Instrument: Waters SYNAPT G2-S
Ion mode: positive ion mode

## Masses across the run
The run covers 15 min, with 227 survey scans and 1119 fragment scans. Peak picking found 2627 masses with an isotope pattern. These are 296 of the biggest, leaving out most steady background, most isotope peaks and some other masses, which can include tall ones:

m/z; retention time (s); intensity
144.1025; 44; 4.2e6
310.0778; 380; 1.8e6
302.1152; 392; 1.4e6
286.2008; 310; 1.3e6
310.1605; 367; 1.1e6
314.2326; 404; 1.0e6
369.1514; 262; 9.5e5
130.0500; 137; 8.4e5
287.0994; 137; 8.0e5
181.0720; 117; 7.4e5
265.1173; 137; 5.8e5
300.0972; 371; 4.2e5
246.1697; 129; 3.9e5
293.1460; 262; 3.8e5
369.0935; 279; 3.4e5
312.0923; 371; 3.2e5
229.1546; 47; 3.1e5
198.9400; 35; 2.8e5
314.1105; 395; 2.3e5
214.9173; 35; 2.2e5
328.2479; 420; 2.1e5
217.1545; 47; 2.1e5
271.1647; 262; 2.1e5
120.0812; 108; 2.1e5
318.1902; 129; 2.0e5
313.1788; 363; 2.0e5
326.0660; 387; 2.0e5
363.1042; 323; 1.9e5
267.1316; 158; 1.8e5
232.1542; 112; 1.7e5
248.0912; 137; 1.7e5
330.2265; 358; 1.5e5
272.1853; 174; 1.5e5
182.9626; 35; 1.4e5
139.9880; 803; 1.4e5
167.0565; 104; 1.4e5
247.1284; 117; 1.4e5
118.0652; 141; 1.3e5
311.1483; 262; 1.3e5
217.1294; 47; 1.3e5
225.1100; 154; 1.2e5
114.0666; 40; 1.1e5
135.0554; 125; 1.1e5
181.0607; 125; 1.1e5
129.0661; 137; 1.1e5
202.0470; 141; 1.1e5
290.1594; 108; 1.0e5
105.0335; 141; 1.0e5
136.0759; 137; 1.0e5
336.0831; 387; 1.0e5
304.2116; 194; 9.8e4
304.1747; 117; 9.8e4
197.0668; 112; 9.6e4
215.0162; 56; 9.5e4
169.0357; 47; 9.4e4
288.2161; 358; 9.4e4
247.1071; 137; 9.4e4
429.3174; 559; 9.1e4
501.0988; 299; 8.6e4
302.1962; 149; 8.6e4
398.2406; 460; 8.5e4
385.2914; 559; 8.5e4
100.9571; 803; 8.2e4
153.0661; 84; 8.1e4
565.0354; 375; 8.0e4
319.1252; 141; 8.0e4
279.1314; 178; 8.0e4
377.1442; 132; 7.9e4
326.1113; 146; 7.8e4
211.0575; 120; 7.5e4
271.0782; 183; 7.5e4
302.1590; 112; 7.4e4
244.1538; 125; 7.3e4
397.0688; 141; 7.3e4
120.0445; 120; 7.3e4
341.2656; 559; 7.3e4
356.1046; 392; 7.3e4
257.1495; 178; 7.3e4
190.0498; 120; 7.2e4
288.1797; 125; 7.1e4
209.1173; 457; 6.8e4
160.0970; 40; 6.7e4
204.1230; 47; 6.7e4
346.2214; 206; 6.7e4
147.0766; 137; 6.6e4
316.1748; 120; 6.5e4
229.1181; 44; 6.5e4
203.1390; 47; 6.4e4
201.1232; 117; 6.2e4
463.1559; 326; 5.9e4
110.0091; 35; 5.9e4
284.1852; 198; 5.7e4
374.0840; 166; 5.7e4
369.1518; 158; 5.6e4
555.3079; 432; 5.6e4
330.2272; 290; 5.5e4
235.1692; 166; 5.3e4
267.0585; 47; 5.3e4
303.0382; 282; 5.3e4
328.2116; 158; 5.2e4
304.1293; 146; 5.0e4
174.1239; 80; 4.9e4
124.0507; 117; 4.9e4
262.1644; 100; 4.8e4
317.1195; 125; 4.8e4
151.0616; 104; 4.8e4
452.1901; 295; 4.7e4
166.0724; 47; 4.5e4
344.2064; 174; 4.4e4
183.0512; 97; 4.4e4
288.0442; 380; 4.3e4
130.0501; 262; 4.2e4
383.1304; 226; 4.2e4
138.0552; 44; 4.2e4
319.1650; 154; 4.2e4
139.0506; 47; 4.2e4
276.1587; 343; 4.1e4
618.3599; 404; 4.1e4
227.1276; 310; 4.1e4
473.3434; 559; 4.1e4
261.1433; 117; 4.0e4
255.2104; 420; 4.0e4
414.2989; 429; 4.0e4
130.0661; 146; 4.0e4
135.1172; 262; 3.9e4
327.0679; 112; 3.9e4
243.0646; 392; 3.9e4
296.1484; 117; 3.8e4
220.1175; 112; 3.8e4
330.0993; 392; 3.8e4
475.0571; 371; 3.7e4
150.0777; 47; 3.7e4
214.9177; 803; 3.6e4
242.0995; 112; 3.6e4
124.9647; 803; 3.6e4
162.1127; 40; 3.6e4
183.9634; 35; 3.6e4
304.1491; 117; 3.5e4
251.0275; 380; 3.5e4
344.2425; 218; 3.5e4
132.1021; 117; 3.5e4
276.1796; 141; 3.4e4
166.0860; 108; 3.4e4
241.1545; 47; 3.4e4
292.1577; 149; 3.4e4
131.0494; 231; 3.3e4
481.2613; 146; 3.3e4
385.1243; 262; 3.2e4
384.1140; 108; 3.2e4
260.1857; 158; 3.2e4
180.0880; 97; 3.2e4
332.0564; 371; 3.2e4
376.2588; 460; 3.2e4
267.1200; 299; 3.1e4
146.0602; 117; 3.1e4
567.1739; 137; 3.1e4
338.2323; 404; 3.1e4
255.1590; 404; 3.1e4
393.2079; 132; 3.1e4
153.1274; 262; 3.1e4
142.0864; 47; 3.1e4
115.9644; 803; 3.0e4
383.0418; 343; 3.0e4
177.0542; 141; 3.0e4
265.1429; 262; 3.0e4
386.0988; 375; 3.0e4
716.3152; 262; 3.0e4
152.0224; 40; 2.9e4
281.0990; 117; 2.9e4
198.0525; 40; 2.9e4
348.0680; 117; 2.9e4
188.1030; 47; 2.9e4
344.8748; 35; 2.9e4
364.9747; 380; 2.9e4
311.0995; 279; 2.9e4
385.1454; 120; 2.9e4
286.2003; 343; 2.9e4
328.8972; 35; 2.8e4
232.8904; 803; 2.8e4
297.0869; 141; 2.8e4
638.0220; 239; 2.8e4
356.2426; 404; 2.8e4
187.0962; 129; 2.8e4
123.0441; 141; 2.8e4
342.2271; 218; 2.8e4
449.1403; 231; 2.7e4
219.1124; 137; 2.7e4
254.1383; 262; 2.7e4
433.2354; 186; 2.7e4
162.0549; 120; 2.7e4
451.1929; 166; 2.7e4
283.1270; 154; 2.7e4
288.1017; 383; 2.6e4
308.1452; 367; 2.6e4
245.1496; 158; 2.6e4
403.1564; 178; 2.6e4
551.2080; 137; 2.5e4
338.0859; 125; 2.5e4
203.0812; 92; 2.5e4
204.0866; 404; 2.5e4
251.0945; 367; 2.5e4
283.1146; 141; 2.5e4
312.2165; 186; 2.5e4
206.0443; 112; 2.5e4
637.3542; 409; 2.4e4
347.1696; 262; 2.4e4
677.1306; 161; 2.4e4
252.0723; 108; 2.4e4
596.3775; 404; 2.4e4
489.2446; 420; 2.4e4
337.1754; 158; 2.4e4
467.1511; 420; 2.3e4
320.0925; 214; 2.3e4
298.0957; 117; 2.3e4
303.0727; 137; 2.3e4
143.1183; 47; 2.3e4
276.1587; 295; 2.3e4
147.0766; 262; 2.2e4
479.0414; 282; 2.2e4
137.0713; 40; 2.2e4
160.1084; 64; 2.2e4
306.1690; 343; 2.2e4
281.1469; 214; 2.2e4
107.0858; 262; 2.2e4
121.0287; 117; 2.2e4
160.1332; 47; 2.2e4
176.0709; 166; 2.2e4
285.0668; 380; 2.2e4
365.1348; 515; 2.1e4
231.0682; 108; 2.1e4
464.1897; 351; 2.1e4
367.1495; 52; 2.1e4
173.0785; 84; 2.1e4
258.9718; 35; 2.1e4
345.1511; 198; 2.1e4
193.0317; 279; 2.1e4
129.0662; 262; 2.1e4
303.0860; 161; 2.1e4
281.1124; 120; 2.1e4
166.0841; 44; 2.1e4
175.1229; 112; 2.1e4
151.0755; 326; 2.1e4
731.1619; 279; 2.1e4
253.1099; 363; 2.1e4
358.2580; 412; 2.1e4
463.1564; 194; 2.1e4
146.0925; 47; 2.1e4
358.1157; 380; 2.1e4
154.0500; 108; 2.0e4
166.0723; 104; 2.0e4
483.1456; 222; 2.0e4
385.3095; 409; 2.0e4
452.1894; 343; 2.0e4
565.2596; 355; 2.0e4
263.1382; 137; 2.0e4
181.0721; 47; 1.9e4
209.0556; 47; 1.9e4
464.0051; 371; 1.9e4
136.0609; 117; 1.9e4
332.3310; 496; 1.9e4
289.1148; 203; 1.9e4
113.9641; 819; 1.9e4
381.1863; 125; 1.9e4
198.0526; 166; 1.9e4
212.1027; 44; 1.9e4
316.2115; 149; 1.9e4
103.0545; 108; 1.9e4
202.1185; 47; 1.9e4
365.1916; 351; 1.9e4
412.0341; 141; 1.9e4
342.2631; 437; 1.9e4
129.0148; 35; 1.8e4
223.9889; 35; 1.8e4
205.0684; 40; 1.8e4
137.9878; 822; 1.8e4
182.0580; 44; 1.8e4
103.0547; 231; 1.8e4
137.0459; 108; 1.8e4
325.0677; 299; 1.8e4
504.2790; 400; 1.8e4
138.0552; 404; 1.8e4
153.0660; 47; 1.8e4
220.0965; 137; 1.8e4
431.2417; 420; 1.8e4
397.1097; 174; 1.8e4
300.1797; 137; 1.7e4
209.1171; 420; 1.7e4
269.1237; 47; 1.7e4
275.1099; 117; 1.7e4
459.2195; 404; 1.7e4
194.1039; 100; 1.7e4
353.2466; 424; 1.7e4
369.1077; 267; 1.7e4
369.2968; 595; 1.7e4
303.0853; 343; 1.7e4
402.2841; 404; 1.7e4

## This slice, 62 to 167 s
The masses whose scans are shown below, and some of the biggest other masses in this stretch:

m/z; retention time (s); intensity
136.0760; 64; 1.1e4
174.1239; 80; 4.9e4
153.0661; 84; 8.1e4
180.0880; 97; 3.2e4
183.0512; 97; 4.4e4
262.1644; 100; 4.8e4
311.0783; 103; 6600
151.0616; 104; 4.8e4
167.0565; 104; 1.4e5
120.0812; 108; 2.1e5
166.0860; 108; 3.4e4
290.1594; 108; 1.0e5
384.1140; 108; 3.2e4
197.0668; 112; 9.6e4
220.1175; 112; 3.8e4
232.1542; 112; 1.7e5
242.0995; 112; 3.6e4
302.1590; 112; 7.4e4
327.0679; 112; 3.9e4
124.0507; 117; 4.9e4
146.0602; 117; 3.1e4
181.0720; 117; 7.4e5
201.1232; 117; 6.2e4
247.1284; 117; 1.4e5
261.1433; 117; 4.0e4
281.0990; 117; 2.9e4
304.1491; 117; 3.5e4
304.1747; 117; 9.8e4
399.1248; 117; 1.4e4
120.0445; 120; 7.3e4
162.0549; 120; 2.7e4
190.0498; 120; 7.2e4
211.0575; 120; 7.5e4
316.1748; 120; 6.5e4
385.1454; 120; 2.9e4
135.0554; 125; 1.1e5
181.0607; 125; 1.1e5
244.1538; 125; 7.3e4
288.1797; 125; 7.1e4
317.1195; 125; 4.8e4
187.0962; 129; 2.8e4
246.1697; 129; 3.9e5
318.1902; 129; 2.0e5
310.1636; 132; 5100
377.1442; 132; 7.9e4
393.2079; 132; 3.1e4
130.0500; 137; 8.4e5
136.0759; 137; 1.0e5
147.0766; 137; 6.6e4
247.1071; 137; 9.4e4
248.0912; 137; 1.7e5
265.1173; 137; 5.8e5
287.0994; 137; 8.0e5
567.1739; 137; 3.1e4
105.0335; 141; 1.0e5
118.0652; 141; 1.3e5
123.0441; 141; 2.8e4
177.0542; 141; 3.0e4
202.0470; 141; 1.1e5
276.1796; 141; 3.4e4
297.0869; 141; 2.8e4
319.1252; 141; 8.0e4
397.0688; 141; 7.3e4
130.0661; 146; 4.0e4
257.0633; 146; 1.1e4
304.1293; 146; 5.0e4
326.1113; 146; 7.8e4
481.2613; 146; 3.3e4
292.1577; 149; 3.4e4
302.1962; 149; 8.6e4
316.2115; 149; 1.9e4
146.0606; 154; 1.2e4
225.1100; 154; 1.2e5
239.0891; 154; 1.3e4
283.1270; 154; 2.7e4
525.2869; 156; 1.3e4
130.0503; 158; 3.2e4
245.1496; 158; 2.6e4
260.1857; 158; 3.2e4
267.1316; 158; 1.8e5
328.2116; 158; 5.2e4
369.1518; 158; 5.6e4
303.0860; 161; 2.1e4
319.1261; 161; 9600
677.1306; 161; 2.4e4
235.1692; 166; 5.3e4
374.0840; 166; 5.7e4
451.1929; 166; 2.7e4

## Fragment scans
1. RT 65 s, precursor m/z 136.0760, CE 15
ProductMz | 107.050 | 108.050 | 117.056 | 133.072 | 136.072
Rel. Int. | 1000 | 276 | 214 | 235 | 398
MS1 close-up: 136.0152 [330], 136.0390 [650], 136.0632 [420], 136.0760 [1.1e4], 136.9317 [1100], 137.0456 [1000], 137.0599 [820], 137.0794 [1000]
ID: Ion formula C8H10NO+; adduct and structure open.

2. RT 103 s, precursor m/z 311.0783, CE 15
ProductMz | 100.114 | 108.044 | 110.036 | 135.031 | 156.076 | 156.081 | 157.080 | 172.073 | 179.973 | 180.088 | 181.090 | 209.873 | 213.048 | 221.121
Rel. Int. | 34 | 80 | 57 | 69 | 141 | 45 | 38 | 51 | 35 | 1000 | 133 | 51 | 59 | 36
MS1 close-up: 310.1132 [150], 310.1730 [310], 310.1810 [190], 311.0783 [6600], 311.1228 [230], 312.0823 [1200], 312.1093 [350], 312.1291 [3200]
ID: Best ion formula, uncertain: C12H15N4O4S+. The call may need more than this one scan.
Chance of each structure for C12H14N4O4S [M+H]+:
- 44% Sulfadimethoxine, COc1cc(NS(=O)(=O)c2ccc(N)cc2)nc(OC)n1
- 5% Sulfadoxine, COc1ncnc(NS(=O)(=O)c2ccc(N)cc2)c1OC
- 3% sulphamoprine, COc1cc(OC)nc(NS(=O)(=O)c2ccc(N)cc2)n1
- 48% other

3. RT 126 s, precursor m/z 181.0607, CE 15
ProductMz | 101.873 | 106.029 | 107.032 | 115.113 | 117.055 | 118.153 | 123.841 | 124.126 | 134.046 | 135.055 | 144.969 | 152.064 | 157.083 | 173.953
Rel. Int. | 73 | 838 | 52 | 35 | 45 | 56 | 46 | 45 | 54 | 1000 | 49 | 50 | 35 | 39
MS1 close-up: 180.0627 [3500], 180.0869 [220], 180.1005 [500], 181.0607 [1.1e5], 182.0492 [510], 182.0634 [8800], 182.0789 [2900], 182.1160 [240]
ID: Likely formula C8H8N2O3 ([M+H]+, ion C8H9N2O3+).

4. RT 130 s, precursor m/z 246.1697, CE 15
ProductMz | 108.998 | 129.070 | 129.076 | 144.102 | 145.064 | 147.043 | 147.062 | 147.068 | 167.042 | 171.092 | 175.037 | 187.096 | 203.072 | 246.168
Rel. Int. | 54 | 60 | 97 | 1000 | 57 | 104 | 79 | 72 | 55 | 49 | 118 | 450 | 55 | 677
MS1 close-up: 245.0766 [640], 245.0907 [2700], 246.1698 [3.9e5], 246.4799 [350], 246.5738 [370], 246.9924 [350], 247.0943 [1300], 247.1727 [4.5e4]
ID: Mass differences fit C3H9N to 187.096. Best ion formula, uncertain: C12H24NO4+.

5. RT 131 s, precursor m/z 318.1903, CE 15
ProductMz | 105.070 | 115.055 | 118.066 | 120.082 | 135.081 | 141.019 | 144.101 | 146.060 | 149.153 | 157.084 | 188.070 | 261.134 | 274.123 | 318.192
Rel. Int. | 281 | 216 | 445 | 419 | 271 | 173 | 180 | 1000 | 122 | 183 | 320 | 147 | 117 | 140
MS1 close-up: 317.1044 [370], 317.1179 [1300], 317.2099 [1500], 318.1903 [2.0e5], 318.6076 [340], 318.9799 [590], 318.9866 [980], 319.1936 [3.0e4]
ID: Likely the lipid CAR 8:1;O2 (C15H27NO6, [M+H]+). A better scan would help confirm this.

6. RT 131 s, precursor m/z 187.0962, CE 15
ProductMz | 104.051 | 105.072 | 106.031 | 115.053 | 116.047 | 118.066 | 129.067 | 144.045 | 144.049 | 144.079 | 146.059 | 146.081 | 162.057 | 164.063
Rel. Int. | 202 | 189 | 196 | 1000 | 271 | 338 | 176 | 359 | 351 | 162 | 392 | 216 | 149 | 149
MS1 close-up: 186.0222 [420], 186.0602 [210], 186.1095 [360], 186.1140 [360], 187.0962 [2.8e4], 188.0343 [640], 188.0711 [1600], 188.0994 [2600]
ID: Best ion formula, uncertain: C9H15O4+. Possibly formed in the source. Some main peaks are unassigned, so the spectrum may be mixed.

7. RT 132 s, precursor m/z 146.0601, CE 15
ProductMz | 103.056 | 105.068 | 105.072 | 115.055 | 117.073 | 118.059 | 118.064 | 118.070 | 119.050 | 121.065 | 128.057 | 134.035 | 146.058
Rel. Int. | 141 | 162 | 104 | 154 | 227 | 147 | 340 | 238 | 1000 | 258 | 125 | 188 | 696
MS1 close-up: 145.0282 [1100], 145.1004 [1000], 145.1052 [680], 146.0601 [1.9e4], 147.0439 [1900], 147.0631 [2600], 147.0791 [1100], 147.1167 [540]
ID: Mass differences fit HCN to 119.050, HNCO to 103.056. By mass alone: 115.055 C9H7+, 103.056 C8H7+. Candidate ion formulas, none certain: C9H8NO+ 0.86. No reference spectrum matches.

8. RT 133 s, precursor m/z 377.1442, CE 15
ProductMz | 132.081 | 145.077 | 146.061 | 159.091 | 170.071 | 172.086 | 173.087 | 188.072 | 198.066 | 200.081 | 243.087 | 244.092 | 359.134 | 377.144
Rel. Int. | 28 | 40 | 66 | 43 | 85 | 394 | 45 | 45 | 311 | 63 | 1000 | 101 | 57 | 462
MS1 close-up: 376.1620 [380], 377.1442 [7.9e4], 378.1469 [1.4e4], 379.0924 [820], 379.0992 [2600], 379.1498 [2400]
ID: Fragments: 198.066 C11H8N3O+, 172.086 C10H10N3+. Likely Riboflavin, Cc1cc2nc3c(=O)[nH]c(=O)nc-3n(CC(O)C(O)C(O)CO)c2cc1C (C17H20N4O6, [M+H]+). Class: Pteridines and derivatives.
Chance of each structure for C17H20N4O6 [M+H]+:
- 88% Riboflavin, Cc1cc2nc3c(=O)[nH]c(=O)nc-3n(CC(O)C(O)C(O)CO)c2cc1C
- 12% other

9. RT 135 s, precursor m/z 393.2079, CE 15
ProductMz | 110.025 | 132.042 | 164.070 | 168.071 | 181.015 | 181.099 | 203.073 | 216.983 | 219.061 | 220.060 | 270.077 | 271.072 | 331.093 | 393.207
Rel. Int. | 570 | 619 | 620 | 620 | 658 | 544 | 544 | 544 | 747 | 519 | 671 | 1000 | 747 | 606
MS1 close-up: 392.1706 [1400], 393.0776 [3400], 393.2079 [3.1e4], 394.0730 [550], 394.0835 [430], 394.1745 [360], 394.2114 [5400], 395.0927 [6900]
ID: Best ion formula, uncertain: C16H34NaO9+. This ion alone may not settle the call. Some main peaks are unassigned, so the spectrum may be mixed.

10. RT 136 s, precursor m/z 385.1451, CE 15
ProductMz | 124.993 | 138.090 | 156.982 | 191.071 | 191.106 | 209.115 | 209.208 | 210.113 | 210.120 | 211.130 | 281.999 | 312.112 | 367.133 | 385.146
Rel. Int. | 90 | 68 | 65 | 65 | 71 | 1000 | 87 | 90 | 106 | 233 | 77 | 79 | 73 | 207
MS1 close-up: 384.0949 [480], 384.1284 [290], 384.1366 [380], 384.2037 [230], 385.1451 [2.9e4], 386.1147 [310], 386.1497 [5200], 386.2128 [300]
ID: Mass differences fit C6H8O6 to 209.115. Best ion formula, uncertain: C16H26NaO9+. A better scan would help confirm this.

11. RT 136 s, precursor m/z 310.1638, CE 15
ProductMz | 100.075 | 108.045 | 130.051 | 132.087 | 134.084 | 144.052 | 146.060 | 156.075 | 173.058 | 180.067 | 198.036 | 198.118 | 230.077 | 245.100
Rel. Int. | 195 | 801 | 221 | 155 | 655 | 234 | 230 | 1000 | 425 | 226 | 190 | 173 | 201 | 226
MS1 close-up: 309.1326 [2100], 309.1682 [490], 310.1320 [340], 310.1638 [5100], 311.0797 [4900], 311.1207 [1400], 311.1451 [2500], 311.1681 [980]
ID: Ion formula C16H24NO5+; adduct and structure open. A better scan would help confirm this. Some main peaks are unassigned, so the spectrum may be mixed.

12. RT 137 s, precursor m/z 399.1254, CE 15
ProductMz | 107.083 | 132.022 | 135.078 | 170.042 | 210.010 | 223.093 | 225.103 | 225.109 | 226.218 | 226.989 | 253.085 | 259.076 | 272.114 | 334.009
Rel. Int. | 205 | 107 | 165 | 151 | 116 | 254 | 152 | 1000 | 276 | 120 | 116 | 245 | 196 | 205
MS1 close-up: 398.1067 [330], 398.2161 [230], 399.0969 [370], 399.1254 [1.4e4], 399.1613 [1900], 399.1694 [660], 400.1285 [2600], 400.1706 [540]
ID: Mass differences fit C6H8O6 to 223.093. Best ion formula, uncertain: C17H20N4NaO6+. This ion alone may not settle the call.

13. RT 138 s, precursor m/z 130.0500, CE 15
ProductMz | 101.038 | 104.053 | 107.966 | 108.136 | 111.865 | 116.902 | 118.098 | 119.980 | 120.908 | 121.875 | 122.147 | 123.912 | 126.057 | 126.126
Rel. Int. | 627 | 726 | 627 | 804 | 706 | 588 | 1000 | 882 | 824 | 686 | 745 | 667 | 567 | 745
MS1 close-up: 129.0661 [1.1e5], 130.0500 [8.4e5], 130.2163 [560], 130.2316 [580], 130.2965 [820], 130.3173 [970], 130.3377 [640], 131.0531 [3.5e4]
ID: Best ion formula, uncertain: C5H8NO3+. Some main peaks are unassigned, so the spectrum may be mixed.

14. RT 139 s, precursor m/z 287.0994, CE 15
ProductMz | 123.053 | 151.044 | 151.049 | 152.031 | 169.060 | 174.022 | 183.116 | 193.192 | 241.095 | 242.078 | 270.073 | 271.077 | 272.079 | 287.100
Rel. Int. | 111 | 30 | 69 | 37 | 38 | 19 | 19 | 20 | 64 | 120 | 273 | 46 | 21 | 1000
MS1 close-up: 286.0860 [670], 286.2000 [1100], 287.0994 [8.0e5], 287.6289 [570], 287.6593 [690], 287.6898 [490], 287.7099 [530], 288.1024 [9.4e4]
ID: Mass differences fit NH3 to 270.073, CH3NO to 242.078, CH2O2 to 241.095. Assigned product ions: 270.073 C13H13NNaO4+, 242.078 C12H13NNaO3+, 241.095 C12H14N2NaO2+, 152.031 C5H7NNaO3+, 151.049 C5H8N2NaO2+, 123.053 C4H8N2NaO+. Likely Phenylacetylglutamine, NC(=O)CCC(NC(=O)Cc1ccccc1)C(=O)O (C13H16N2O4, [M+Na]+).
Chance of each structure for C13H16N2O4 [M+Na]+:
- 78% Phenylacetylglutamine, NC(=O)CCC(NC(=O)Cc1ccccc1)C(=O)O
- 22% other

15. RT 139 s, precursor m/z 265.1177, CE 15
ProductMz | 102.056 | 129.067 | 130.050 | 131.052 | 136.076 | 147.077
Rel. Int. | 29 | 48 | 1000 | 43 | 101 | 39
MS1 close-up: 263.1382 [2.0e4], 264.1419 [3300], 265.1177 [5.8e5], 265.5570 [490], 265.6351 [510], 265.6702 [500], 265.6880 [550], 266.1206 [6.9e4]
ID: Appears at about the same time as scan 14, and the two masses fit one molecule, C13H16N2O4, as [M+Na]+ there and [M+H]+ here. Assigned product ions: 136.076 C8H10NO+, 130.050 C5H8NO3+, 129.067 C5H9N2O2+. C13H16N2O4, seen as [M+H]+; assigned to Phenylacetylglutamine, NC(=O)CCC(NC(=O)Cc1ccccc1)C(=O)O.
Chance of each structure for C13H16N2O4 [M+H]+:
- 94% Phenylacetylglutamine, NC(=O)CCC(NC(=O)Cc1ccccc1)C(=O)O
- 6% other

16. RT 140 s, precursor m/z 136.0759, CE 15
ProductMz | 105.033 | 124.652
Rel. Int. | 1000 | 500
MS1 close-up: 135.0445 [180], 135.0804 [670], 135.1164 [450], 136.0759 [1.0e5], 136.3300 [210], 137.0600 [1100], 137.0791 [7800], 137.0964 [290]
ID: Ion formula C8H10NO+; adduct and structure open. A better scan would help confirm this.

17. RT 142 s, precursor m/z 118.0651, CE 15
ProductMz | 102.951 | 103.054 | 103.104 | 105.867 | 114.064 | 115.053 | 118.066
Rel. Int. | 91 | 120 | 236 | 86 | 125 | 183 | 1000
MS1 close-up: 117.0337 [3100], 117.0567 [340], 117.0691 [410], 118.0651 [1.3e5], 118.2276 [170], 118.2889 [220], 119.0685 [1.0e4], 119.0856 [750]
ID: Best ion formula, uncertain: C8H8N+. A better scan would help confirm this.

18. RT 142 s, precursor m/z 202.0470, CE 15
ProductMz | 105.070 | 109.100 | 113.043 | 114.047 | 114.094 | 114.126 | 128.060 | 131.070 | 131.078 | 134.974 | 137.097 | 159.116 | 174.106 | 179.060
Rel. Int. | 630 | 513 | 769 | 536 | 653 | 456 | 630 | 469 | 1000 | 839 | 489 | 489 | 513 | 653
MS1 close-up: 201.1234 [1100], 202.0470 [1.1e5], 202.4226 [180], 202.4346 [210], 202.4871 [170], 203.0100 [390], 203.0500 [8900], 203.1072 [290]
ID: Best ion formula, uncertain: C9H9NNaO3+. This ion alone may not settle the call. Some main peaks are unassigned, so the spectrum may be mixed.

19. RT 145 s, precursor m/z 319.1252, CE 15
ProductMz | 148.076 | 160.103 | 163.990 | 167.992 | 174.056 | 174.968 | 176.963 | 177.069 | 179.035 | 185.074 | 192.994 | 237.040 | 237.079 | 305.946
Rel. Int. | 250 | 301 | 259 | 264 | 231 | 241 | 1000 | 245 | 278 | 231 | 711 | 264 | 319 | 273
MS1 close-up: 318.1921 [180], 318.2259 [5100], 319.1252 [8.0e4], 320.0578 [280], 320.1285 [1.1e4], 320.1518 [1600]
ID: Ion formula C14H20N2NaO5+; adduct and structure open. A better scan would help confirm this. Some main peaks are unassigned, so the spectrum may be mixed.

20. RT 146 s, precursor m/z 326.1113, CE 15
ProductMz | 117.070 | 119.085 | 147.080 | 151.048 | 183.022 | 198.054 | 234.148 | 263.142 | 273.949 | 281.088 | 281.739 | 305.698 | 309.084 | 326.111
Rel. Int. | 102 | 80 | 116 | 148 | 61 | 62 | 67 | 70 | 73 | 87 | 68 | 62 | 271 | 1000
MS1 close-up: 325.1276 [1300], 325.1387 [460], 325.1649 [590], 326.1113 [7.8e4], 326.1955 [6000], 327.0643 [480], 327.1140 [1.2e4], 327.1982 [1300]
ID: Mass differences fit NH3 to 309.084, CH3NO to 281.088. Likely indol-3-ylacetylglutamine, NC(=O)CCC(NC(=O)Cc1c[nH]c2ccccc12)C(=O)O (C15H17N3O4, [M+Na]+). A better scan would help confirm this.
Chance of each structure for C15H17N3O4 [M+Na]+:
- 70% indol-3-ylacetylglutamine, NC(=O)CCC(NC(=O)Cc1c[nH]c2ccccc12)C(=O)O
- 3% NC(=O)CCC(NC(=O)Cc1cc2ccccc2[nH]1)C(=O)O
- 27% other

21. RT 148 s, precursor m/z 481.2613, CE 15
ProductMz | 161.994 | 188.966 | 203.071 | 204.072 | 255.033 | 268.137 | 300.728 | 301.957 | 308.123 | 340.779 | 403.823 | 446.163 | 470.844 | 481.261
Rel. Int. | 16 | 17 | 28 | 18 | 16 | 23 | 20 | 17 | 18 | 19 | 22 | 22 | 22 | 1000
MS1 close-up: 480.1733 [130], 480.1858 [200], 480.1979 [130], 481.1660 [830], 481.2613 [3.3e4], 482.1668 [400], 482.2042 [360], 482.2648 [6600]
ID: Ion formula C20H42NaO11+; adduct and structure open. This ion alone may not settle the call.

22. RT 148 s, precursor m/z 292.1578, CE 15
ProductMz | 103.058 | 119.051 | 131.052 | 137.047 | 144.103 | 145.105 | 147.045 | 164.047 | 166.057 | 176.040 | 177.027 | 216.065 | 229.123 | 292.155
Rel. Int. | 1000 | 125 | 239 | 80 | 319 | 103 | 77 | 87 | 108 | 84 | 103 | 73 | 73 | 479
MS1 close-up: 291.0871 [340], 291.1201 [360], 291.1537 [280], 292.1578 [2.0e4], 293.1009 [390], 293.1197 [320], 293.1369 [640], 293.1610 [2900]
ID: Candidate ion formulas, none certain: C13H26NO4S+ 0.62. Top candidate: [M+H]+ of C13H25NO4S. Under C13H26NO4S+: peaks explained: 144.103 C7H14NO2+, 103.058 C5H11S+. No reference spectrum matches.

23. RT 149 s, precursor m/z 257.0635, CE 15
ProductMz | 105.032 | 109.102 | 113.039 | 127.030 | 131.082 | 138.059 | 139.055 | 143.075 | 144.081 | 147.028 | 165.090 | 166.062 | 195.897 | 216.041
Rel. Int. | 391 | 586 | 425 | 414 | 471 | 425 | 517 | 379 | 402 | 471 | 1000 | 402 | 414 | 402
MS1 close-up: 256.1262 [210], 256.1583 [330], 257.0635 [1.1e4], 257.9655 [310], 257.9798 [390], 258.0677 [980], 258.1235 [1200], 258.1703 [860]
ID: By mass alone: 113.039 C9H5+. No formula scored well. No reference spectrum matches.

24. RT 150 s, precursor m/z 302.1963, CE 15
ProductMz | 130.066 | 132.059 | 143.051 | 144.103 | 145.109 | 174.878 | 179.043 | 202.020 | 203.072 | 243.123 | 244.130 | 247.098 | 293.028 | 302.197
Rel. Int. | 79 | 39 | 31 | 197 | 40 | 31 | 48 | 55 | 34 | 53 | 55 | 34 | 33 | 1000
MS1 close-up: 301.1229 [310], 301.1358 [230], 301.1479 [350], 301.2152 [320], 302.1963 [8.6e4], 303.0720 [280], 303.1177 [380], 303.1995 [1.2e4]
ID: Mass differences fit C3H9N to 243.123. Assigned product ions: 243.123 C12H19O5+, 144.103 C7H14NO2+, 143.051 C10H7O+, 130.066 C9H8N+. Best ion formula, uncertain: C15H28NO5+.

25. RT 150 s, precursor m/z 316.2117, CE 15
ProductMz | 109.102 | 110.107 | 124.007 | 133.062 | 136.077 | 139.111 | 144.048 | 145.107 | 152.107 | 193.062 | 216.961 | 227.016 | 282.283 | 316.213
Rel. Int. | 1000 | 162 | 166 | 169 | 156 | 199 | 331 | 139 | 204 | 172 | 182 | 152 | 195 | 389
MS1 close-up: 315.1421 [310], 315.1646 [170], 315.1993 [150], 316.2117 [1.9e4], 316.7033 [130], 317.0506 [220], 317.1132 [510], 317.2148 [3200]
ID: Best ion formula, uncertain: C16H30NO5+. A better scan would help confirm this.

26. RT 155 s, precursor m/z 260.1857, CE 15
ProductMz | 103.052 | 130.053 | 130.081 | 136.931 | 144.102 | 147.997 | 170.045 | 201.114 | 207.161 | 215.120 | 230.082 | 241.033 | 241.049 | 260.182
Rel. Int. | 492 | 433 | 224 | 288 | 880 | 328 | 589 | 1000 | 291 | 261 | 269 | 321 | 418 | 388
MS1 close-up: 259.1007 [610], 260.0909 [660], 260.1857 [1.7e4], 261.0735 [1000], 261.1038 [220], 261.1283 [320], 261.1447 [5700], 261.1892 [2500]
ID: Mass differences fit C3H9N to 201.114. Assigned product ions: 207.161 C10H23O4+, 201.114 C10H17O4+, 144.102 C7H14NO2+. Best ion formula, uncertain: C13H26NO4+. Some main peaks are unassigned, so the spectrum may be mixed.

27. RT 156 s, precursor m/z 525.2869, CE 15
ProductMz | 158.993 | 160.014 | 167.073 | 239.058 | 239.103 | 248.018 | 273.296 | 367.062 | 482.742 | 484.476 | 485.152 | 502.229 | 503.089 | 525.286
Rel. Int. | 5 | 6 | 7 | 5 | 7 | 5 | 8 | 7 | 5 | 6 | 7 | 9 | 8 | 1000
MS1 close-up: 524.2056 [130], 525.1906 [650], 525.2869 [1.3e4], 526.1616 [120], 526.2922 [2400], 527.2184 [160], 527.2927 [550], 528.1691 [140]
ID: Best ion formula, uncertain: C22H46NaO12+. This ion alone may not settle the call.

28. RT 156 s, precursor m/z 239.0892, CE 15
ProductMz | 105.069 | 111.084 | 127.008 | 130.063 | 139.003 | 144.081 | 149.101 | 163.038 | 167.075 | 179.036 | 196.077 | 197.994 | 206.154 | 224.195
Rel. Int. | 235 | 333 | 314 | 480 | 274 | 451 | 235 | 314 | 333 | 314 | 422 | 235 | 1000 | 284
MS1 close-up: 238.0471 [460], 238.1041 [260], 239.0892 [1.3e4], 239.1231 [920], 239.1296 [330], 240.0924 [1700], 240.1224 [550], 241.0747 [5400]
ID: By mass alone: 144.081 C10H10N+. No formula scored well. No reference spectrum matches.

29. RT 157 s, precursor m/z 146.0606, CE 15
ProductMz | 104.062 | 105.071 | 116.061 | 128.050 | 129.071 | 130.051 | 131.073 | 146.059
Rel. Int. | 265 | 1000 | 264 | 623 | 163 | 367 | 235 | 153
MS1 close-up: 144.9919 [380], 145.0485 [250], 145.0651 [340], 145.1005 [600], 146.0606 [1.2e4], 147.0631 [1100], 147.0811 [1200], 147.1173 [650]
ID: Mass differences fit H2O to 128.050. Ion formula C9H8NO+; adduct and structure open. A better scan would help confirm this. Some main peaks are unassigned, so the spectrum may be mixed.

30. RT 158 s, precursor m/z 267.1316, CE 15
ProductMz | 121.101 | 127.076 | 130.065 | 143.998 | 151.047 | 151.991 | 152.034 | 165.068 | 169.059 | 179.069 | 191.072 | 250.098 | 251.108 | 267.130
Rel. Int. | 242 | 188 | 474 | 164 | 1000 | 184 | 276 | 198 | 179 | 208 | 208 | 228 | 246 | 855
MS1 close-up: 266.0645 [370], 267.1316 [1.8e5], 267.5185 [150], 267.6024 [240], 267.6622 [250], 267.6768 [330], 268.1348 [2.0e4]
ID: Best ion formula, uncertain: C11H20N2NaO4+. A better scan would help confirm this.

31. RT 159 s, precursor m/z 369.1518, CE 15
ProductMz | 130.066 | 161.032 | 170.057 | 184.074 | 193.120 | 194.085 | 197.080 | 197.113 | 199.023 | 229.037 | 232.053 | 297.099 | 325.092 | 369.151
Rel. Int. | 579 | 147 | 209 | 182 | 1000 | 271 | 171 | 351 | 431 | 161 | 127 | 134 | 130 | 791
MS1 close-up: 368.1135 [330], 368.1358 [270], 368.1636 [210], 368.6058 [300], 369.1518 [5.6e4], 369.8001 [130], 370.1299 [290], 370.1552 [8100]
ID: Mass differences fit C6H8O6 to 193.120. Best ion formula, uncertain: C16H26NaO8+. A better scan would help confirm this.

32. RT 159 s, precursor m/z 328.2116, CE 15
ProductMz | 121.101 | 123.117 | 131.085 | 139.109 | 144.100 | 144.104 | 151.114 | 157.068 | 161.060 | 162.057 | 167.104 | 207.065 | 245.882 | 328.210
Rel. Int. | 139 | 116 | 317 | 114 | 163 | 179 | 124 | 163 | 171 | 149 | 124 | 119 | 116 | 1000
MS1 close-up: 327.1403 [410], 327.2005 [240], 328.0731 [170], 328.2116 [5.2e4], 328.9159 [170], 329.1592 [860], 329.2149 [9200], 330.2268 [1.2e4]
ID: Best ion formula, uncertain: C17H30NO5+. The call may need more than this one scan.

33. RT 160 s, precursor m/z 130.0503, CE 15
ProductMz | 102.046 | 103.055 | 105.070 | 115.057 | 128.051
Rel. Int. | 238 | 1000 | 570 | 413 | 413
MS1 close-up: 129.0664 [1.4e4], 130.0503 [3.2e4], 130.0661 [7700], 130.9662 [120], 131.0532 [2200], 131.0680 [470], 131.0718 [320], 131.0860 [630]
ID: Best ion formula, uncertain: C5H8NO3+.

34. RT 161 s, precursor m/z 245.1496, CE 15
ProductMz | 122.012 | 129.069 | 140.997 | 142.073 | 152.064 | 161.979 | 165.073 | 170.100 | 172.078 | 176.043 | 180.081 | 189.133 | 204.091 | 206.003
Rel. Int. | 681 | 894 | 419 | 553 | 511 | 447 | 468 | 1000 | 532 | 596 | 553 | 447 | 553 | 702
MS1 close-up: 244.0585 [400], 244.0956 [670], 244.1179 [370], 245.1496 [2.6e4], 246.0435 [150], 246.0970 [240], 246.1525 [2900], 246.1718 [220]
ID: Best ion formula, uncertain: C11H21N2O4+. This ion alone may not settle the call. Some main peaks are unassigned, so the spectrum may be mixed.

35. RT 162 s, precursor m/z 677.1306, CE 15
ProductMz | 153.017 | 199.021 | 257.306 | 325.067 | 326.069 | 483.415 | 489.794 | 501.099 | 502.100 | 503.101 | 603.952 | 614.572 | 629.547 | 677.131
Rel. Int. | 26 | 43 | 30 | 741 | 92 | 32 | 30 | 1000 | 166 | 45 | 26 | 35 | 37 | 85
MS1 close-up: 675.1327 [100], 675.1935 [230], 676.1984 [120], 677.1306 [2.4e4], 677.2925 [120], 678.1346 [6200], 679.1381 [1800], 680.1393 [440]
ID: Mass differences fit C6H8O6 to 501.099. Assigned product ions: 501.099 C22H22NaO12+, 199.021 C6H8NaO6+. Best ion formula, uncertain: C28H30NaO18+.

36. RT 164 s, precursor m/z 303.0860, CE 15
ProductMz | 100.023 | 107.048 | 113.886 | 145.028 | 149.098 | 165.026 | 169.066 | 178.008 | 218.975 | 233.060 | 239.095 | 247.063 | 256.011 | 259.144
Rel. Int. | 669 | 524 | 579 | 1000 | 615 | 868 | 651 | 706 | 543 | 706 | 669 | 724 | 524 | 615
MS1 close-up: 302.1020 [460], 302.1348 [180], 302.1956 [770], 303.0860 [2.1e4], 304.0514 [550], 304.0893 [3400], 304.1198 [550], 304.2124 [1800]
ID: Fragments: 169.066 C12H9O+, 145.028 C9H5O2+. Best ion formula, uncertain: C16H15O6+. Some main peaks are unassigned, so the spectrum may be mixed.

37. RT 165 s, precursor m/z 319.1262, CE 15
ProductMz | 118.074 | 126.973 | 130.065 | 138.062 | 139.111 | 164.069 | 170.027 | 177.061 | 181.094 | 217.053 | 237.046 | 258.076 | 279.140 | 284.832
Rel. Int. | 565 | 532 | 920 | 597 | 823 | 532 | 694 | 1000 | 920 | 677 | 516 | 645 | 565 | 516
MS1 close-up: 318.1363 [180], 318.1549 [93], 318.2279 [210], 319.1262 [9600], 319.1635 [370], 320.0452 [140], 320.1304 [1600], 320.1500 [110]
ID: Ion formula C14H20N2NaO5+; adduct and structure open. A better scan would help confirm this.

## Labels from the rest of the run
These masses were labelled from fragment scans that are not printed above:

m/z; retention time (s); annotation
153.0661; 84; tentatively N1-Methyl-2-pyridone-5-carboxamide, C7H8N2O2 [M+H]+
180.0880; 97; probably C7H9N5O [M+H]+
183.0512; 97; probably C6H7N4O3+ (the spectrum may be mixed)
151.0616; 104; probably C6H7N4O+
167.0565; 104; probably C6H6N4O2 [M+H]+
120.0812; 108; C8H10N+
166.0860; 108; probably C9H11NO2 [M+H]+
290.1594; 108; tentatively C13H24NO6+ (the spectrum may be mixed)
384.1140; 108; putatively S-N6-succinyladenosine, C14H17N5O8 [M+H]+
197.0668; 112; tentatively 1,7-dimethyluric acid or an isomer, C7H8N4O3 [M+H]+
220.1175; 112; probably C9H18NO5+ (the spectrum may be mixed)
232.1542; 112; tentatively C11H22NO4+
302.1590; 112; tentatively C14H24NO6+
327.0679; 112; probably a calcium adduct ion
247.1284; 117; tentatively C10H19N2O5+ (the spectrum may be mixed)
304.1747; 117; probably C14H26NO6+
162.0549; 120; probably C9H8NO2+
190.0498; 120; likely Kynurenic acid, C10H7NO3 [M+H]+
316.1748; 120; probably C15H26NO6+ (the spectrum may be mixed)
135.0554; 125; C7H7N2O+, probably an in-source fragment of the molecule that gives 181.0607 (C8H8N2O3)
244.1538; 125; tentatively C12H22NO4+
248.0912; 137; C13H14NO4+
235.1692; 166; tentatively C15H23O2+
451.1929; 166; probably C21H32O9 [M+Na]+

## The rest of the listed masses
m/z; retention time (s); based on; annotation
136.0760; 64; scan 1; C8H10NO+
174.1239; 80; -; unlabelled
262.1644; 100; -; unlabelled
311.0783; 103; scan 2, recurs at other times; tentatively C12H15N4O4S+ (perhaps background, or a peak's tail)
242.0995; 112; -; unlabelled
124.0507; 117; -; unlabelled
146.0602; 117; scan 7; unlabelled
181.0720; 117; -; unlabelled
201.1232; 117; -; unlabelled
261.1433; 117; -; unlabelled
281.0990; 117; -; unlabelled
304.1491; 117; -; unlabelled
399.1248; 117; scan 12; tentatively C17H20N4NaO6+
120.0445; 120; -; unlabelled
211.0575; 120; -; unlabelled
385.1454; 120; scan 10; tentatively C16H26NaO9+
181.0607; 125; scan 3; probably C8H8N2O3 [M+H]+
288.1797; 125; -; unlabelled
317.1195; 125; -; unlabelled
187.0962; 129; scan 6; tentatively C9H15O4+ (the spectrum may be mixed)
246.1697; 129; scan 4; tentatively C12H24NO4+
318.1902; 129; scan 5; likely CAR 8:1;O2, C15H27NO6 [M+H]+
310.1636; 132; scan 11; probably C16H24NO5+ (the spectrum may be mixed)
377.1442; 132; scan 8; likely Riboflavin, C17H20N4O6 [M+H]+
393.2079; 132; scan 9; tentatively C16H34NaO9+ (the spectrum may be mixed)
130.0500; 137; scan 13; tentatively C5H8NO3+ (the spectrum may be mixed)
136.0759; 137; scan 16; probably C8H10NO+
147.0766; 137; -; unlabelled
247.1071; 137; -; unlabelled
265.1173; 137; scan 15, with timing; probably [M+H]+ of the molecule that gives 287.0994 (likely Phenylacetylglutamine)
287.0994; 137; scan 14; likely Phenylacetylglutamine, C13H16N2O4 [M+Na]+
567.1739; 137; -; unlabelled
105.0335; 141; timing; probably an in-source fragment of the molecule that gives 136.0759 (C8H10NO+)
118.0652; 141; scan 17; tentatively C8H8N+
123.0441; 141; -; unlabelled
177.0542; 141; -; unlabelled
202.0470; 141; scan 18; tentatively C9H9NNaO3+ (the spectrum may be mixed)
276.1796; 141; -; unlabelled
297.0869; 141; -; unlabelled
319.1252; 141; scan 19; probably C14H20N2NaO5+ (the spectrum may be mixed)
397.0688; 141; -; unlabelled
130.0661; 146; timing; probably an in-source fragment of the molecule that gives 302.1962 (tentatively C15H28NO5+)
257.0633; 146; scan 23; unlabelled
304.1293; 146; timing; probably [M+H]+ of the molecule that gives 326.1113 (likely indol-3-ylacetylglutamine)
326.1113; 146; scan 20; likely indol-3-ylacetylglutamine, C15H17N3O4 [M+Na]+
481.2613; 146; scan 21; probably C20H42NaO11+
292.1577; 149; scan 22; unlabelled
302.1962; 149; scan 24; tentatively C15H28NO5+
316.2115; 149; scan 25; tentatively C16H30NO5+
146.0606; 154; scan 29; probably C9H8NO+ (the spectrum may be mixed)
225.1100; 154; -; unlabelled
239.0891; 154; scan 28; unlabelled
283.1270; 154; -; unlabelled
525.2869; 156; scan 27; tentatively C22H46NaO12+
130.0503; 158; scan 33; tentatively C5H8NO3+
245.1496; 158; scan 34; tentatively C11H21N2O4+ (the spectrum may be mixed)
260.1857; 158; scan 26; tentatively C13H26NO4+ (the spectrum may be mixed)
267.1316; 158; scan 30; tentatively C11H20N2NaO4+
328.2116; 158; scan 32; tentatively C17H30NO5+
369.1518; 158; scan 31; tentatively C16H26NaO8+
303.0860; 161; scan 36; tentatively C16H15O6+ (the spectrum may be mixed)
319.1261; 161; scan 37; probably C14H20N2NaO5+
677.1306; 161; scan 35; tentatively C28H30NaO18+
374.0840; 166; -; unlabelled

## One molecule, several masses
- At 125 s, 2 masses probably come from one molecule, C8H8N2O3: 181.0607 [M+H]+ and 135.0554 fragment.
- At 137 s, 2 masses probably come from one molecule, likely Phenylacetylglutamine (C13H16N2O4): 287.0994 [M+Na]+ and 265.1173 [M+H]+.
- At 146 s, 2 masses probably come from one molecule, likely indol-3-ylacetylglutamine (C15H17N3O4): 326.1113 [M+Na]+ and 304.1293 [M+H]+.